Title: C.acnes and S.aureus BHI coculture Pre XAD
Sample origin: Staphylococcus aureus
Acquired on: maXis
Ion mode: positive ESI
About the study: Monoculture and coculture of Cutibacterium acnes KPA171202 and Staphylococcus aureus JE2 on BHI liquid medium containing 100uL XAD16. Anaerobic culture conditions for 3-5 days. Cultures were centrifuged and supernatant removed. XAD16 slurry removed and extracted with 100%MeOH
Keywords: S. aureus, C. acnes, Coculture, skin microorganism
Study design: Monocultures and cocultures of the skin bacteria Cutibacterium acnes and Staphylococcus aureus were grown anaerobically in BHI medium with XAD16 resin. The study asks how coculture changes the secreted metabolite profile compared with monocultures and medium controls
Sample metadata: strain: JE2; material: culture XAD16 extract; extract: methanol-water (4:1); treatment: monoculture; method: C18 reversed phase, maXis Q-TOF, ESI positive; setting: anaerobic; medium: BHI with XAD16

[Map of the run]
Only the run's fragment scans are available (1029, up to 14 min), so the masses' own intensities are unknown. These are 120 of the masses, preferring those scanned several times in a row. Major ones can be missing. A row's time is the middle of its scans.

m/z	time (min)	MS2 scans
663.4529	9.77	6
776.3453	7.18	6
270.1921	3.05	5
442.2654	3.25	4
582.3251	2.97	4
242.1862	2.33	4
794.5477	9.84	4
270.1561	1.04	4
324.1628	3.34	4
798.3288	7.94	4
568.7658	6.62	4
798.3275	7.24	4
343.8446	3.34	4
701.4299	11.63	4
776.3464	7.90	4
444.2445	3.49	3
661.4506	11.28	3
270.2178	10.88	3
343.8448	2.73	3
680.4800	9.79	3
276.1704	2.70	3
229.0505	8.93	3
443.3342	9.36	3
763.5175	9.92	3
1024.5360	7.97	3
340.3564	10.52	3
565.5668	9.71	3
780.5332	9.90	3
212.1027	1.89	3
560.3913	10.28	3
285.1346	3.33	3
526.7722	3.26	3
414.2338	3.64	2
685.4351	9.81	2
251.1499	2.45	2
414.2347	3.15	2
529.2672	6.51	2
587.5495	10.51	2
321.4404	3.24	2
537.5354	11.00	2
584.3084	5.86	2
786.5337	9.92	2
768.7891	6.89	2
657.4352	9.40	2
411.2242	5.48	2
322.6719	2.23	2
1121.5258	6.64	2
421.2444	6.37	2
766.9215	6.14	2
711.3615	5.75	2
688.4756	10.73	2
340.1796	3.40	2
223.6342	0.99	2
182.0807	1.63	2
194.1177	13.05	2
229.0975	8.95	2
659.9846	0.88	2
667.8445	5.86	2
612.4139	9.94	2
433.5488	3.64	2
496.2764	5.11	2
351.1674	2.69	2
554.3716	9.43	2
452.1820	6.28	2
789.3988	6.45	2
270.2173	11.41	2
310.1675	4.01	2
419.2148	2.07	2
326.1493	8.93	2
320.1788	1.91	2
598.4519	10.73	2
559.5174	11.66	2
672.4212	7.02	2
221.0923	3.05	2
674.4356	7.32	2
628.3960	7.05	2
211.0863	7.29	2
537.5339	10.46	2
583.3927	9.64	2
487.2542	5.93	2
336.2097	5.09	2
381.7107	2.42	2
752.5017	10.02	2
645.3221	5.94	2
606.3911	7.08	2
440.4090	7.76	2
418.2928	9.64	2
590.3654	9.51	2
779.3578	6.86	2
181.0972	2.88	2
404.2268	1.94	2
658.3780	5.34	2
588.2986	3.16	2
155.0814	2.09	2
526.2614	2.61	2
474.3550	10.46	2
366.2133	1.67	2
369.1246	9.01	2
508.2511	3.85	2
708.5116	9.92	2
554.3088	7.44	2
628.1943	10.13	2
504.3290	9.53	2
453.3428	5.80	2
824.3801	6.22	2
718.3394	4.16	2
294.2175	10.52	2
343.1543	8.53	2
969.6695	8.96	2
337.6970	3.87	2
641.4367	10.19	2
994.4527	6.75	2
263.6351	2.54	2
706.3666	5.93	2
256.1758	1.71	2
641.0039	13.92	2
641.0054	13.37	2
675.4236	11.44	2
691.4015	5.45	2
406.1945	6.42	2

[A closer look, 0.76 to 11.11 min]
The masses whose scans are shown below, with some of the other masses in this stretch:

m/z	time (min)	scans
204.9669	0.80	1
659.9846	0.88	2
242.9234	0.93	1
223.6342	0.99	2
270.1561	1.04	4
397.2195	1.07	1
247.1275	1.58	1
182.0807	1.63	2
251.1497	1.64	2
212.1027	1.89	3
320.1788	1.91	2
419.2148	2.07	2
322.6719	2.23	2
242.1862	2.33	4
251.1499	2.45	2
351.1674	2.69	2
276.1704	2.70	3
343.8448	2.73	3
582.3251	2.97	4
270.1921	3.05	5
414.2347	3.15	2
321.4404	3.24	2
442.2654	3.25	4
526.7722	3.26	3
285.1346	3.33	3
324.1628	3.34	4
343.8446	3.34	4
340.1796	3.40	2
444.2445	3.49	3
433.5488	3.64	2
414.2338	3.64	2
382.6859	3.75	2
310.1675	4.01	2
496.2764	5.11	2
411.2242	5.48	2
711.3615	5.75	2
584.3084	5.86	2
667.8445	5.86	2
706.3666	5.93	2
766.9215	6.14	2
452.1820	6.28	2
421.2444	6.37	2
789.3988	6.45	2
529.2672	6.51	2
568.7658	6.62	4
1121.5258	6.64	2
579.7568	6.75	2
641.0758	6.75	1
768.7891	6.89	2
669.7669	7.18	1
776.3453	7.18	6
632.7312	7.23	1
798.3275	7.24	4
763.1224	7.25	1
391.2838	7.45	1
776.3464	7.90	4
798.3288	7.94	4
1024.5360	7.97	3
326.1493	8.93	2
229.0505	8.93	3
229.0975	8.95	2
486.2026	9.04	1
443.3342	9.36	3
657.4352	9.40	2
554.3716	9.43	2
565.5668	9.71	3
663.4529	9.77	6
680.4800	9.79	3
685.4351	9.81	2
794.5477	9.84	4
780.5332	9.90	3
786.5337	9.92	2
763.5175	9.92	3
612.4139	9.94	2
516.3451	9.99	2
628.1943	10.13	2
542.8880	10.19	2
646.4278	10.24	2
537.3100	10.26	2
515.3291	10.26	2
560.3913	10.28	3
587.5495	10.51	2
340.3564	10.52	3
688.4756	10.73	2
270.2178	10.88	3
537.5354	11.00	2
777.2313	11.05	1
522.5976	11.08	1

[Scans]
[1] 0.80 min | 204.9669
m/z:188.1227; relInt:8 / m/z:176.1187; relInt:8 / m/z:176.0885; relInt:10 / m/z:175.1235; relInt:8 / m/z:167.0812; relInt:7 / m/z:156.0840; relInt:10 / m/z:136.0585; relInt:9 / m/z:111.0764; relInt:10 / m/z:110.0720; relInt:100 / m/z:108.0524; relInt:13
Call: No confident match or formula.

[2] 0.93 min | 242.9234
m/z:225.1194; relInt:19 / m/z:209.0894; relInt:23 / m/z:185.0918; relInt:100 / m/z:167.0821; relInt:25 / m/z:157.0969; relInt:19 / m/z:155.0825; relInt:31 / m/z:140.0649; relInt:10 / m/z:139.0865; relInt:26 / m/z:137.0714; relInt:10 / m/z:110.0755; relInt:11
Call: No annotation.

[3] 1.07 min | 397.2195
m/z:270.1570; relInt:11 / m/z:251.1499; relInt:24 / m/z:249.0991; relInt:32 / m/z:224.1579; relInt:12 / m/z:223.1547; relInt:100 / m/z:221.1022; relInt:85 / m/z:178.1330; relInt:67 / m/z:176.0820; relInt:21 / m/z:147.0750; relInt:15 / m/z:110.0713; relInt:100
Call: Tentatively CC(C)CC(NC(=O)C(N)Cc1cnc[nH]1)C(=O)NC(CCC(N)=O)C(=O)O or a related isomer (C17H28N6O5, [M+H]+). Confidence 0.52. Class: Polypeptides.
Assigned peaks:
- 110.0713 C5H8N3+
- 176.0820 C9H10N3O+
- 178.1330 C10H16N3+
- 221.1022 C10H13N4O2+
- 223.1547 C11H19N4O+
- 249.0991 C13H15NO4+•
- 251.1499 C12H19N4O2+
- 270.1570 C13H22N2O4+•
Ranked candidates for C17H28N6O5 [M+H]+:
- CC(C)CC(NC(=O)C(N)Cc1cnc[nH]1)C(=O)NC(CCC(N)=O)C(=O)O (10%)
- CCC(C)C(NC(=O)C(N)Cc1cnc[nH]1)C(=O)NC(CCC(N)=O)C(=O)O (4%)
- none of these (86%)

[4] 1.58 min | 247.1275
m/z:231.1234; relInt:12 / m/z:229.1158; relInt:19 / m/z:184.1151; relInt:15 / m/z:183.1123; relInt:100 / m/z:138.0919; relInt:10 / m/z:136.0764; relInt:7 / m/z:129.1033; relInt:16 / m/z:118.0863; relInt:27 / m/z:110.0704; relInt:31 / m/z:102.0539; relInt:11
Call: Mass differences fit H2O to 229.1158, CH2O2 + H2O to 183.1123. Small ions: 118.0863 C5H12NO2+.

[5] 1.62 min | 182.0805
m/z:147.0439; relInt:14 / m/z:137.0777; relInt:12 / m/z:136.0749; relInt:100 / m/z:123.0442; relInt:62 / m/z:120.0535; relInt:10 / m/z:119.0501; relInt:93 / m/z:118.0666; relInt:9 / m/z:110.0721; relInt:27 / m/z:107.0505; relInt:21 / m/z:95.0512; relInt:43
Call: Tentative composition C9H12NO3+. This ion alone may not settle the call. Confidence 0.67.
Assigned peaks:
- 123.0442 C7H7O2+ (loss of C2H5NO)
- 147.0439 C9H7O2+ (loss of H2O + NH3)

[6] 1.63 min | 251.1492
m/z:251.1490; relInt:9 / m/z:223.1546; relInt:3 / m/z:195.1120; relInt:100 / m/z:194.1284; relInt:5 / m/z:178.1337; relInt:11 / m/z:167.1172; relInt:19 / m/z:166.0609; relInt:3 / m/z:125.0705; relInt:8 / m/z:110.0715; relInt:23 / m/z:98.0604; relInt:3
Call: Likely formula C12H18N4O2 ([M+H]+, ion C12H19N4O2+). Confidence 0.86.
Assigned peaks:
- 110.0715 C5H8N3+
- 125.0705 C6H9N2O+
- 167.1172 C9H15N2O+ (loss of C3H4N2O)
- 178.1337 C10H16N3+ (loss of C2H3NO2)
- 194.1284 C10H16N3O+ (loss of C2H3NO)
- 195.1120 C10H15N2O2+ (loss of C2H4N2)
- 251.1490 precursor
Ranked candidates for C12H18N4O2 [M+H]+:
- Cyclo(histidyl-leucyl), CC(C)CC1NC(=O)C(Cc2cnc[nH]2)NC1=O (37%)
- none of these (63%)

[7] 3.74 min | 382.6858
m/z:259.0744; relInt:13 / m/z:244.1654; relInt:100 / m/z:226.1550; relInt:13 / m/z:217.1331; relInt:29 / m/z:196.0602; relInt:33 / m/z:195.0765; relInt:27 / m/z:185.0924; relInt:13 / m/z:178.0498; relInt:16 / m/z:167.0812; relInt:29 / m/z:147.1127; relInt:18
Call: Small ions: 167.0812 C8H11N2O2+, 147.1127 C6H15N2O2+.

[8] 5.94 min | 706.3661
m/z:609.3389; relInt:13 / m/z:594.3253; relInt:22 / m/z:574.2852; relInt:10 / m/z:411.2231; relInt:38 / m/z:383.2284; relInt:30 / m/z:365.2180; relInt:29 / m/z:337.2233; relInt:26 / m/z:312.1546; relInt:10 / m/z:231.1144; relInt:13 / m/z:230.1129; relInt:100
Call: Formula candidates: C37H53N3NaO9+, score 0.72. Top candidate: [M+Na]+ of C37H53N3O9. Under C37H53N3NaO9+: fragment formulas: 609.3389 C34H50NaO8+, 312.1546 C14H22N3O5+, 230.1129 C9H16N3O4+.

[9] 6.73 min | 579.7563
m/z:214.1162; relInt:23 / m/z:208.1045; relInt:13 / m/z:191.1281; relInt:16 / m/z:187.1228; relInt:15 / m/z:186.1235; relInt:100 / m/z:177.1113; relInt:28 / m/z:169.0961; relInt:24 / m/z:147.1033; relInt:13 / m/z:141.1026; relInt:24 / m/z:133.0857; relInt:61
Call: Small ions: 133.0857 C6H13O3+.

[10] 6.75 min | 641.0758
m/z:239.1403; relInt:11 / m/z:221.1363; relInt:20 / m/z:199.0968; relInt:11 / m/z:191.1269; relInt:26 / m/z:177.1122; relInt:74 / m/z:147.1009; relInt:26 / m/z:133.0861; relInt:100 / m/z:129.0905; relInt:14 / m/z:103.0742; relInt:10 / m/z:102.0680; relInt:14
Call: Small ions: 147.1009 C7H15O3+, 133.0861 C6H13O3+, 129.0905 C7H13O2+.

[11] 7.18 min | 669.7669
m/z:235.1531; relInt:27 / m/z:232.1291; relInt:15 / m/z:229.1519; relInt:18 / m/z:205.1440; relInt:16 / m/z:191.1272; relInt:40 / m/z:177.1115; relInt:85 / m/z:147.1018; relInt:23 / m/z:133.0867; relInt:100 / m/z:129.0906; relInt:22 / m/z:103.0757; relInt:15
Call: Small ions: 147.1018 C7H15O3+, 129.0906 C7H13O2+, 103.0757 C5H11O2+.

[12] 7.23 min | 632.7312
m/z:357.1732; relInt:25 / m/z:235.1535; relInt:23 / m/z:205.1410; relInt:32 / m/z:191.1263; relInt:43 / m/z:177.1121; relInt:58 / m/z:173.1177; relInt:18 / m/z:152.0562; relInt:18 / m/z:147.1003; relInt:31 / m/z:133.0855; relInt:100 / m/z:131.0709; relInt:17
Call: Small ions: 133.0855 C6H13O3+.

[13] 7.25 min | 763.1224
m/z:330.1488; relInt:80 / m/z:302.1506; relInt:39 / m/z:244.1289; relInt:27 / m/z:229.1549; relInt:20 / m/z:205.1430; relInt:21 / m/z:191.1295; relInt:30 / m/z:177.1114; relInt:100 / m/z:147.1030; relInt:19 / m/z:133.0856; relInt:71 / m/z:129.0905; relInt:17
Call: Small ions: 133.0856 C6H13O3+, 129.0905 C7H13O2+.

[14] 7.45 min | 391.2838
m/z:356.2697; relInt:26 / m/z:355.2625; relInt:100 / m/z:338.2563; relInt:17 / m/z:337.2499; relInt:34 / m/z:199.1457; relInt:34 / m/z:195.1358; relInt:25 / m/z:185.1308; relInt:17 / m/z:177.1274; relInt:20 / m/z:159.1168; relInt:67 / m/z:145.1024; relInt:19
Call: Composition C24H39O4+; not identified further.

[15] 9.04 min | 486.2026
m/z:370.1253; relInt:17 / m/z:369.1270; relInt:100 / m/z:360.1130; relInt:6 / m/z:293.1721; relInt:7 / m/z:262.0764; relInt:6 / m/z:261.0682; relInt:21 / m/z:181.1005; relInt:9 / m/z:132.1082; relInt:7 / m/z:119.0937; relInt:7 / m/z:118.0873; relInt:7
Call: No confident match or formula.

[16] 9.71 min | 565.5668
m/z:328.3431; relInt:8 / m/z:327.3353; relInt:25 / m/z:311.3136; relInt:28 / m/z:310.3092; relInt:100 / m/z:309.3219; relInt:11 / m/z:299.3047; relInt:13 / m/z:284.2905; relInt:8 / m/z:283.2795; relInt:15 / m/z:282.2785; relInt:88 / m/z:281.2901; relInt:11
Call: Tentatively N-[2-(hexadecanoylamino)ethyl]octadecanamide, CCCCCCCCCCCCCCCCCC(=O)NCCNC(=O)CCCCCCCCCCCCCCC or a related isomer (C36H72N2O2, [M+H]+). Confidence 0.69. Class: Fatty Acyls. This scan alone may not settle the call.
Assigned peaks:
- 282.2785 C18H36NO+
- 299.3047 C18H39N2O+
- 310.3092 C20H40NO+

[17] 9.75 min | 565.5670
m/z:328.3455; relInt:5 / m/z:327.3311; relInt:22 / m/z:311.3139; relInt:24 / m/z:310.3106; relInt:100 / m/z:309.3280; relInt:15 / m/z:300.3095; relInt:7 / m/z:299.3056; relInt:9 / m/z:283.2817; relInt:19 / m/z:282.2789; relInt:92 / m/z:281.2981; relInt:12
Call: Tentatively N-[2-(hexadecanoylamino)ethyl]octadecanamide, CCCCCCCCCCCCCCCCCC(=O)NCCNC(=O)CCCCCCCCCCCCCCC or a related isomer (C36H72N2O2, [M+H]+). This scan alone may not settle the call. Confidence 0.65.
Assigned peaks:
- 282.2789 C18H36NO+
- 299.3056 C18H39N2O+
- 310.3106 C20H40NO+

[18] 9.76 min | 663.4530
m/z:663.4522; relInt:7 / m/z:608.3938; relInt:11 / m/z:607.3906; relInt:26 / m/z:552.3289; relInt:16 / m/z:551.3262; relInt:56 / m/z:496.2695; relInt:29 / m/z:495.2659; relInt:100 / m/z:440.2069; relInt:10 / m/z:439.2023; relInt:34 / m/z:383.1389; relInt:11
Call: [M+H]+, C42H63O4P, CC(C)(C)c1ccc(OP(=O)(Oc2ccc(C(C)(C)C)cc2C(C)(C)C)Oc2ccc(C(C)(C)C)cc2C(C)(C)C)c(C(C)(C)C)c1, Tris(2,4-di-tert-butylphenyl)phosphate [level 2]. Belongs to Organic acids and derivatives > Organic phosphoric acids and derivatives.
Assigned peaks:
- 439.2023 C26H32O4P+
- 495.2659 C30H40O4P+
- 551.3262 C34H48O4P+
- 607.3906 C38H56O4P+ (loss of C4H8)
- 663.4522 precursor

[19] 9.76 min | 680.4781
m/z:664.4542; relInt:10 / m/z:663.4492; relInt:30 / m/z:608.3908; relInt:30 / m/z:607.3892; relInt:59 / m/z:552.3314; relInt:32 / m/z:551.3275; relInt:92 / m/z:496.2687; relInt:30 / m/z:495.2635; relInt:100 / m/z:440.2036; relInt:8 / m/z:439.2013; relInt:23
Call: Comes out with scan 18, and the two masses fit one molecule, C42H63O4P, as [M+H]+ there and [M+NH4]+ here. So this ion is probably C42H67NO4P+.

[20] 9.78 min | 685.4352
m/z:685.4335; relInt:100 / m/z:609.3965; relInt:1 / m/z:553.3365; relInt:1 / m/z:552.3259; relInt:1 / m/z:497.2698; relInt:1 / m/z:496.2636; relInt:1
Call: Elutes with scan 18, and together they fit one molecule, C42H63O4P, as [M+H]+ there and [M+Na]+ here. That would make the ion C42H63NaO4P+.

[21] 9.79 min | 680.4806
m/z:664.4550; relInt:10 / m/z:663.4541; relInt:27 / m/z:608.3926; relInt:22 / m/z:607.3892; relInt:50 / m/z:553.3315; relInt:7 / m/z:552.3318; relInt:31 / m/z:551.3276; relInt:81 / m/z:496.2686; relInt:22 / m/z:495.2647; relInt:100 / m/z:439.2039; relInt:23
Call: Comes out with scan 18, and together they fit one molecule, C42H63O4P, as [M+H]+ there and [M+NH4]+ here. Likely Tris(2,4-di-tert-butylphenyl)phosphate, CC(C)(C)c1ccc(OP(=O)(Oc2ccc(C(C)(C)C)cc2C(C)(C)C)Oc2ccc(C(C)(C)C)cc2C(C)(C)C)c(C(C)(C)C)c1 (C42H63O4P, [M+NH4]+). Confidence 0.80. Class: Organic phosphoric acids and derivatives.
Assigned peaks:
- 439.2039 C26H32O4P+
- 495.2647 C30H40O4P+
- 551.3276 C34H48O4P+
- 607.3892 C38H56O4P+ (loss of C4H11N)
- 663.4541 C42H64O4P+ (loss of NH3)
Ranked candidates for C42H63O4P [M+NH4]+:
- Tris(2,4-di-tert-butylphenyl)phosphate, CC(C)(C)c1ccc(OP(=O)(Oc2ccc(C(C)(C)C)cc2C(C)(C)C)Oc2ccc(C(C)(C)C)cc2C(C)(C)C)c(C(C)(C)C)c1 (80%)
- none of these (20%)

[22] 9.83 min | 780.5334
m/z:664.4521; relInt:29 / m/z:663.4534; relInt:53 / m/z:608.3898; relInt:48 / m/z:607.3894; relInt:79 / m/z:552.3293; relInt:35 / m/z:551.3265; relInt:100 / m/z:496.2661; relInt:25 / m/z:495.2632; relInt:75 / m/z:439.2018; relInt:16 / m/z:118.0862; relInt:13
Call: Small ions: 118.0862 C5H12NO2+.

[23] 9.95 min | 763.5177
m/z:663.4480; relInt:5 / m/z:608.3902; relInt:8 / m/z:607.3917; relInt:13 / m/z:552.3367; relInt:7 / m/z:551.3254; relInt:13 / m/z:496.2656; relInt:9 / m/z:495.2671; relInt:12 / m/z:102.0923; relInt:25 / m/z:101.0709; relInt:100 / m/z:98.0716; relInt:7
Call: Small ions: 101.0709 C4H9N2O+, 98.0716 C4H8N3+.

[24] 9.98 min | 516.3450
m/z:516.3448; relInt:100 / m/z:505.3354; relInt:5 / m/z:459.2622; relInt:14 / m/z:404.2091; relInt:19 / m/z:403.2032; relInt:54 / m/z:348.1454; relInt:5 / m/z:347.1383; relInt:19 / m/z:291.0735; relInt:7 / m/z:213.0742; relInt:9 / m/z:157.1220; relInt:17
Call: Small ions: 157.1220 C9H17O2+.

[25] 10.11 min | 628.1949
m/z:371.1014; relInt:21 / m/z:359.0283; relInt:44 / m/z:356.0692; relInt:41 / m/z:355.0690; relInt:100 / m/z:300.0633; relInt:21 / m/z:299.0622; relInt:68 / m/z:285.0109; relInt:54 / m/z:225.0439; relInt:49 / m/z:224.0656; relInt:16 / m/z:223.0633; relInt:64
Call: Likely siloxane background ion. Confidence 0.95.

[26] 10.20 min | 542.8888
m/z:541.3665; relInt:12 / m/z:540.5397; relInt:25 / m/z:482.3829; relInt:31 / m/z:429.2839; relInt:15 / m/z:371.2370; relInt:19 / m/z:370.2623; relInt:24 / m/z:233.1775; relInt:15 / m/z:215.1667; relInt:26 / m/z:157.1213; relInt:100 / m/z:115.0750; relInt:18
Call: Small ions: 115.0750 C6H11O2+.

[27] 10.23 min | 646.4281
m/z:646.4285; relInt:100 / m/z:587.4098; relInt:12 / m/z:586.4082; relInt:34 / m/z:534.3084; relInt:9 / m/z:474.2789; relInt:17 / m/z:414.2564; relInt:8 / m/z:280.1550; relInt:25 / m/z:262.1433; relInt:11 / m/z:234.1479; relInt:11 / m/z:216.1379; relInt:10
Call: Tentative composition C35H61NNaO8+. Confidence 0.69.
Assigned peaks:
- 216.1379 C14H18NO+
- 234.1479 C14H20NO2+
- 262.1433 C15H20NO3+
- 280.1550 C15H22NO4+
- 586.4082 C33H57NNaO6+ (loss of C2H4O2)
- 646.4285 precursor

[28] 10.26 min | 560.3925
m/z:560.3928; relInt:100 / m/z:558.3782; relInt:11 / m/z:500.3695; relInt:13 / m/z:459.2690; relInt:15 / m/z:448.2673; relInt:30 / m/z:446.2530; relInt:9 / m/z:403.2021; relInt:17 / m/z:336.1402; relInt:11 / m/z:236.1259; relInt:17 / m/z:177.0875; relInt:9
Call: Tentative composition C31H55NNaO6+. This scan alone may not settle the call.

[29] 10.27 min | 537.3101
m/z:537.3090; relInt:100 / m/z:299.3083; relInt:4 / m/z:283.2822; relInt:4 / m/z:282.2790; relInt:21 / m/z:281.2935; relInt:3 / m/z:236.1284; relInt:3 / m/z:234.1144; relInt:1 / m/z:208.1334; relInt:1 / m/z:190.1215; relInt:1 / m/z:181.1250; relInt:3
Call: Tentative composition C31H47NaO4P+. This ion alone may not settle the call.

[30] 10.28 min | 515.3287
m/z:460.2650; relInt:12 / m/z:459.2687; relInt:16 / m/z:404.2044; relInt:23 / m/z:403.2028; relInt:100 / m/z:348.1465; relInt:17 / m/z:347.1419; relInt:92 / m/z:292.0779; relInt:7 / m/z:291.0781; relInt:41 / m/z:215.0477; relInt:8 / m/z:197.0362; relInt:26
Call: Likely formula C31H47O4P ([M+H]+, ion C31H48O4P+). Confidence 0.89.
Assigned peaks:
- 197.0362 C9H10O3P+
- 291.0781 C15H16O4P+
- 403.2028 C23H32O4P+
Ranked candidates for C31H47O4P [M+H]+:
- CC(=O)CP(=O)(Oc1ccc(C(C)(C)C)cc1C(C)(C)C)Oc1ccc(C(C)(C)C)cc1C(C)(C)C (in silico) (6%)
- CC(C)(C)c1cc2c(c(C(C)(C)C)c1)OP(=O)(O)Oc1c(cc(C(C)(C)C)cc1C(C)(C)C)CCC2 (6%)
- none of these (88%)

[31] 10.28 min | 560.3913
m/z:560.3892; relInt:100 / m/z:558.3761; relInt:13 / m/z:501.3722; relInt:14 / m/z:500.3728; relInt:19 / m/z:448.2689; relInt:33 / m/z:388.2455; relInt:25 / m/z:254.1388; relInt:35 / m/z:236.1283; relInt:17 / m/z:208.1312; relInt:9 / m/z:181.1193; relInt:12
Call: Likely formula C31H55NO6 ([M+Na]+, ion C31H55NNaO6+). Confidence 0.80.
Assigned peaks:
- 181.1193 C9H18NaO2+
- 208.1312 C10H19NNaO2+
- 236.1283 C13H18NO3+
- 254.1388 C13H20NO4+
- 388.2455 C21H35NNaO4+
- 500.3728 C31H50NO4+
- 560.3892 precursor

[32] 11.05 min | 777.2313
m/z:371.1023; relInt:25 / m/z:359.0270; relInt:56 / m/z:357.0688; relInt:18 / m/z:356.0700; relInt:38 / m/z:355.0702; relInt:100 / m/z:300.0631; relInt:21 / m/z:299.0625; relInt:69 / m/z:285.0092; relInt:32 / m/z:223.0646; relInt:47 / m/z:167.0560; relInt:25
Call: Likely siloxane background ion. Confidence 0.95.

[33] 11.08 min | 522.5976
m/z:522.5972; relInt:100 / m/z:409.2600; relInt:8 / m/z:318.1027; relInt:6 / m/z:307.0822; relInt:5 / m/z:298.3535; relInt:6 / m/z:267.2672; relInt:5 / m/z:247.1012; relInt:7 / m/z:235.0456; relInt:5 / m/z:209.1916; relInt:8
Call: Tentative composition C36H76N+. This scan alone may not settle the call.

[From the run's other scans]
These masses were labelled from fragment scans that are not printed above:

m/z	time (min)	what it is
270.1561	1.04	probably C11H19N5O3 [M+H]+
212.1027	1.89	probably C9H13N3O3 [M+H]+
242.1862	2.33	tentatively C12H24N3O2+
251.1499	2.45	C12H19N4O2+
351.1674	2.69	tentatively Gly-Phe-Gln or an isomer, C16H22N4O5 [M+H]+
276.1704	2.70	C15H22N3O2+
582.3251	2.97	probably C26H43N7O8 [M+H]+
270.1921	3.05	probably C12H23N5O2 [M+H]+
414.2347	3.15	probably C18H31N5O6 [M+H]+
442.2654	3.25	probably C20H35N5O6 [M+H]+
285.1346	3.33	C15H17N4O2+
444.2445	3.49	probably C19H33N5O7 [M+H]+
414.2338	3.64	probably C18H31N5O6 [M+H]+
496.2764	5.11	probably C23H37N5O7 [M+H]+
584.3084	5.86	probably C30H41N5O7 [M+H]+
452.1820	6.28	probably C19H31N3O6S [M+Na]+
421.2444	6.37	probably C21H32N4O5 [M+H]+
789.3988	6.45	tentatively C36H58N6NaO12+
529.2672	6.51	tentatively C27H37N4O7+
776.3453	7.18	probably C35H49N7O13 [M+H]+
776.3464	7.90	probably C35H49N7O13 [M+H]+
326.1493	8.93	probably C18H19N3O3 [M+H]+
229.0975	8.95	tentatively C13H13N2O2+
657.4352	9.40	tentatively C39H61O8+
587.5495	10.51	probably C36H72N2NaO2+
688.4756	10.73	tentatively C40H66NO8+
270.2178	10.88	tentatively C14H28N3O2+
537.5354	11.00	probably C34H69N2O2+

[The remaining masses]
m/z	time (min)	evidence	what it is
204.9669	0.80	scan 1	unknown
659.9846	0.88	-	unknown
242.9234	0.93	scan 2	unknown
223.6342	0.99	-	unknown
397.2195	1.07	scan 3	tentatively CC(C)CC(NC(=O)C(N)Cc1cnc[nH]1)C(=O)NC(CCC(N)=O)C(=O)O or an isomer, C17H28N6O5 [M+H]+
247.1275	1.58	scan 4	unknown
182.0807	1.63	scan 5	tentatively C9H12NO3+
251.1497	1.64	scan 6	probably C12H18N4O2 [M+H]+
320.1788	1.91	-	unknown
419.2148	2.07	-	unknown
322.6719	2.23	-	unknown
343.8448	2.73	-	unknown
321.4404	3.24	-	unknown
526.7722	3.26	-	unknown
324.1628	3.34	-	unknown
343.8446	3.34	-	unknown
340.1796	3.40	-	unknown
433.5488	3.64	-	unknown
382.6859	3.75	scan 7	unknown
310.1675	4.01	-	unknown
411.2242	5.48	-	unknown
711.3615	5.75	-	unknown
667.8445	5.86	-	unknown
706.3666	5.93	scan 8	unknown
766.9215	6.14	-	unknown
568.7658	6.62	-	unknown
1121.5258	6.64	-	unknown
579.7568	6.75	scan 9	unknown
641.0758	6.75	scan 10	unknown
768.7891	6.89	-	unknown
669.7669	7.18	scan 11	unknown
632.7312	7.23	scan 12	unknown
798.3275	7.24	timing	probably [M+Na]+ of the molecule that gives 776.3453 (C35H49N7O13)
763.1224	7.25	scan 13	unknown
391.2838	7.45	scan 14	probably C24H39O4+
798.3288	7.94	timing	probably [M+Na]+ of the molecule that gives 776.3464 (C35H49N7O13)
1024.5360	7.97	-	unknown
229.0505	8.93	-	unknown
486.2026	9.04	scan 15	unknown
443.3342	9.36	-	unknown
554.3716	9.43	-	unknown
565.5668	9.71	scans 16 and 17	tentatively N-[2-(hexadecanoylamino)ethyl]octadecanamide or an isomer, C36H72N2O2 [M+H]+, usually a lab contaminant
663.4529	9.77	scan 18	putatively Tris(2,4-di-tert-butylphenyl)phosphate, C42H63O4P [M+H]+, usually a lab contaminant
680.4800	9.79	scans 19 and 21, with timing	probably [M+NH4]+ of the molecule that gives 663.4529 (putatively Tris(2,4-di-tert-butylphenyl)phosphate), usually a lab contaminant
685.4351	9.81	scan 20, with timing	probably [M+Na]+ of the molecule that gives 663.4529 (putatively Tris(2,4-di-tert-butylphenyl)phosphate), usually a lab contaminant
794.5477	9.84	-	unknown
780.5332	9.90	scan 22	unknown
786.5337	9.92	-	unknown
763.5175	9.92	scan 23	unknown
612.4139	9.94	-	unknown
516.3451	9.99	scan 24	unknown
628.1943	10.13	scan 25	probably a siloxane background ion
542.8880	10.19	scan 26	unknown
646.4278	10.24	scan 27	tentatively C35H61NNaO8+
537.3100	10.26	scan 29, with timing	probably [M+Na]+ of the molecule that gives 515.3291 (C31H47O4P)
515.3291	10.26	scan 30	probably C31H47O4P [M+H]+
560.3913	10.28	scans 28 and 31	probably C31H55NO6 [M+Na]+
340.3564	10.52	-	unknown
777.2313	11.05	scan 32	probably a siloxane background ion
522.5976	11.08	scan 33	tentatively C36H76N+

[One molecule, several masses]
- At 7.18 min, 2 masses probably come from one molecule, C35H49N7O13: 776.3453 [M+H]+ and 798.3275 [M+Na]+.
- At 7.90 min, 2 masses probably come from one molecule, C35H49N7O13: 776.3464 [M+H]+ and 798.3288 [M+Na]+.
- At 9.77 min, 3 masses probably come from one molecule, putatively Tris(2,4-di-tert-butylphenyl)phosphate (C42H63O4P), usually a lab contaminant: 663.4529 [M+H]+, 685.4351 [M+Na]+ and 680.4800 [M+NH4]+.
- At 10.26 min, 2 masses probably come from one molecule, C31H47O4P: 515.3291 [M+H]+ and 537.3100 [M+Na]+.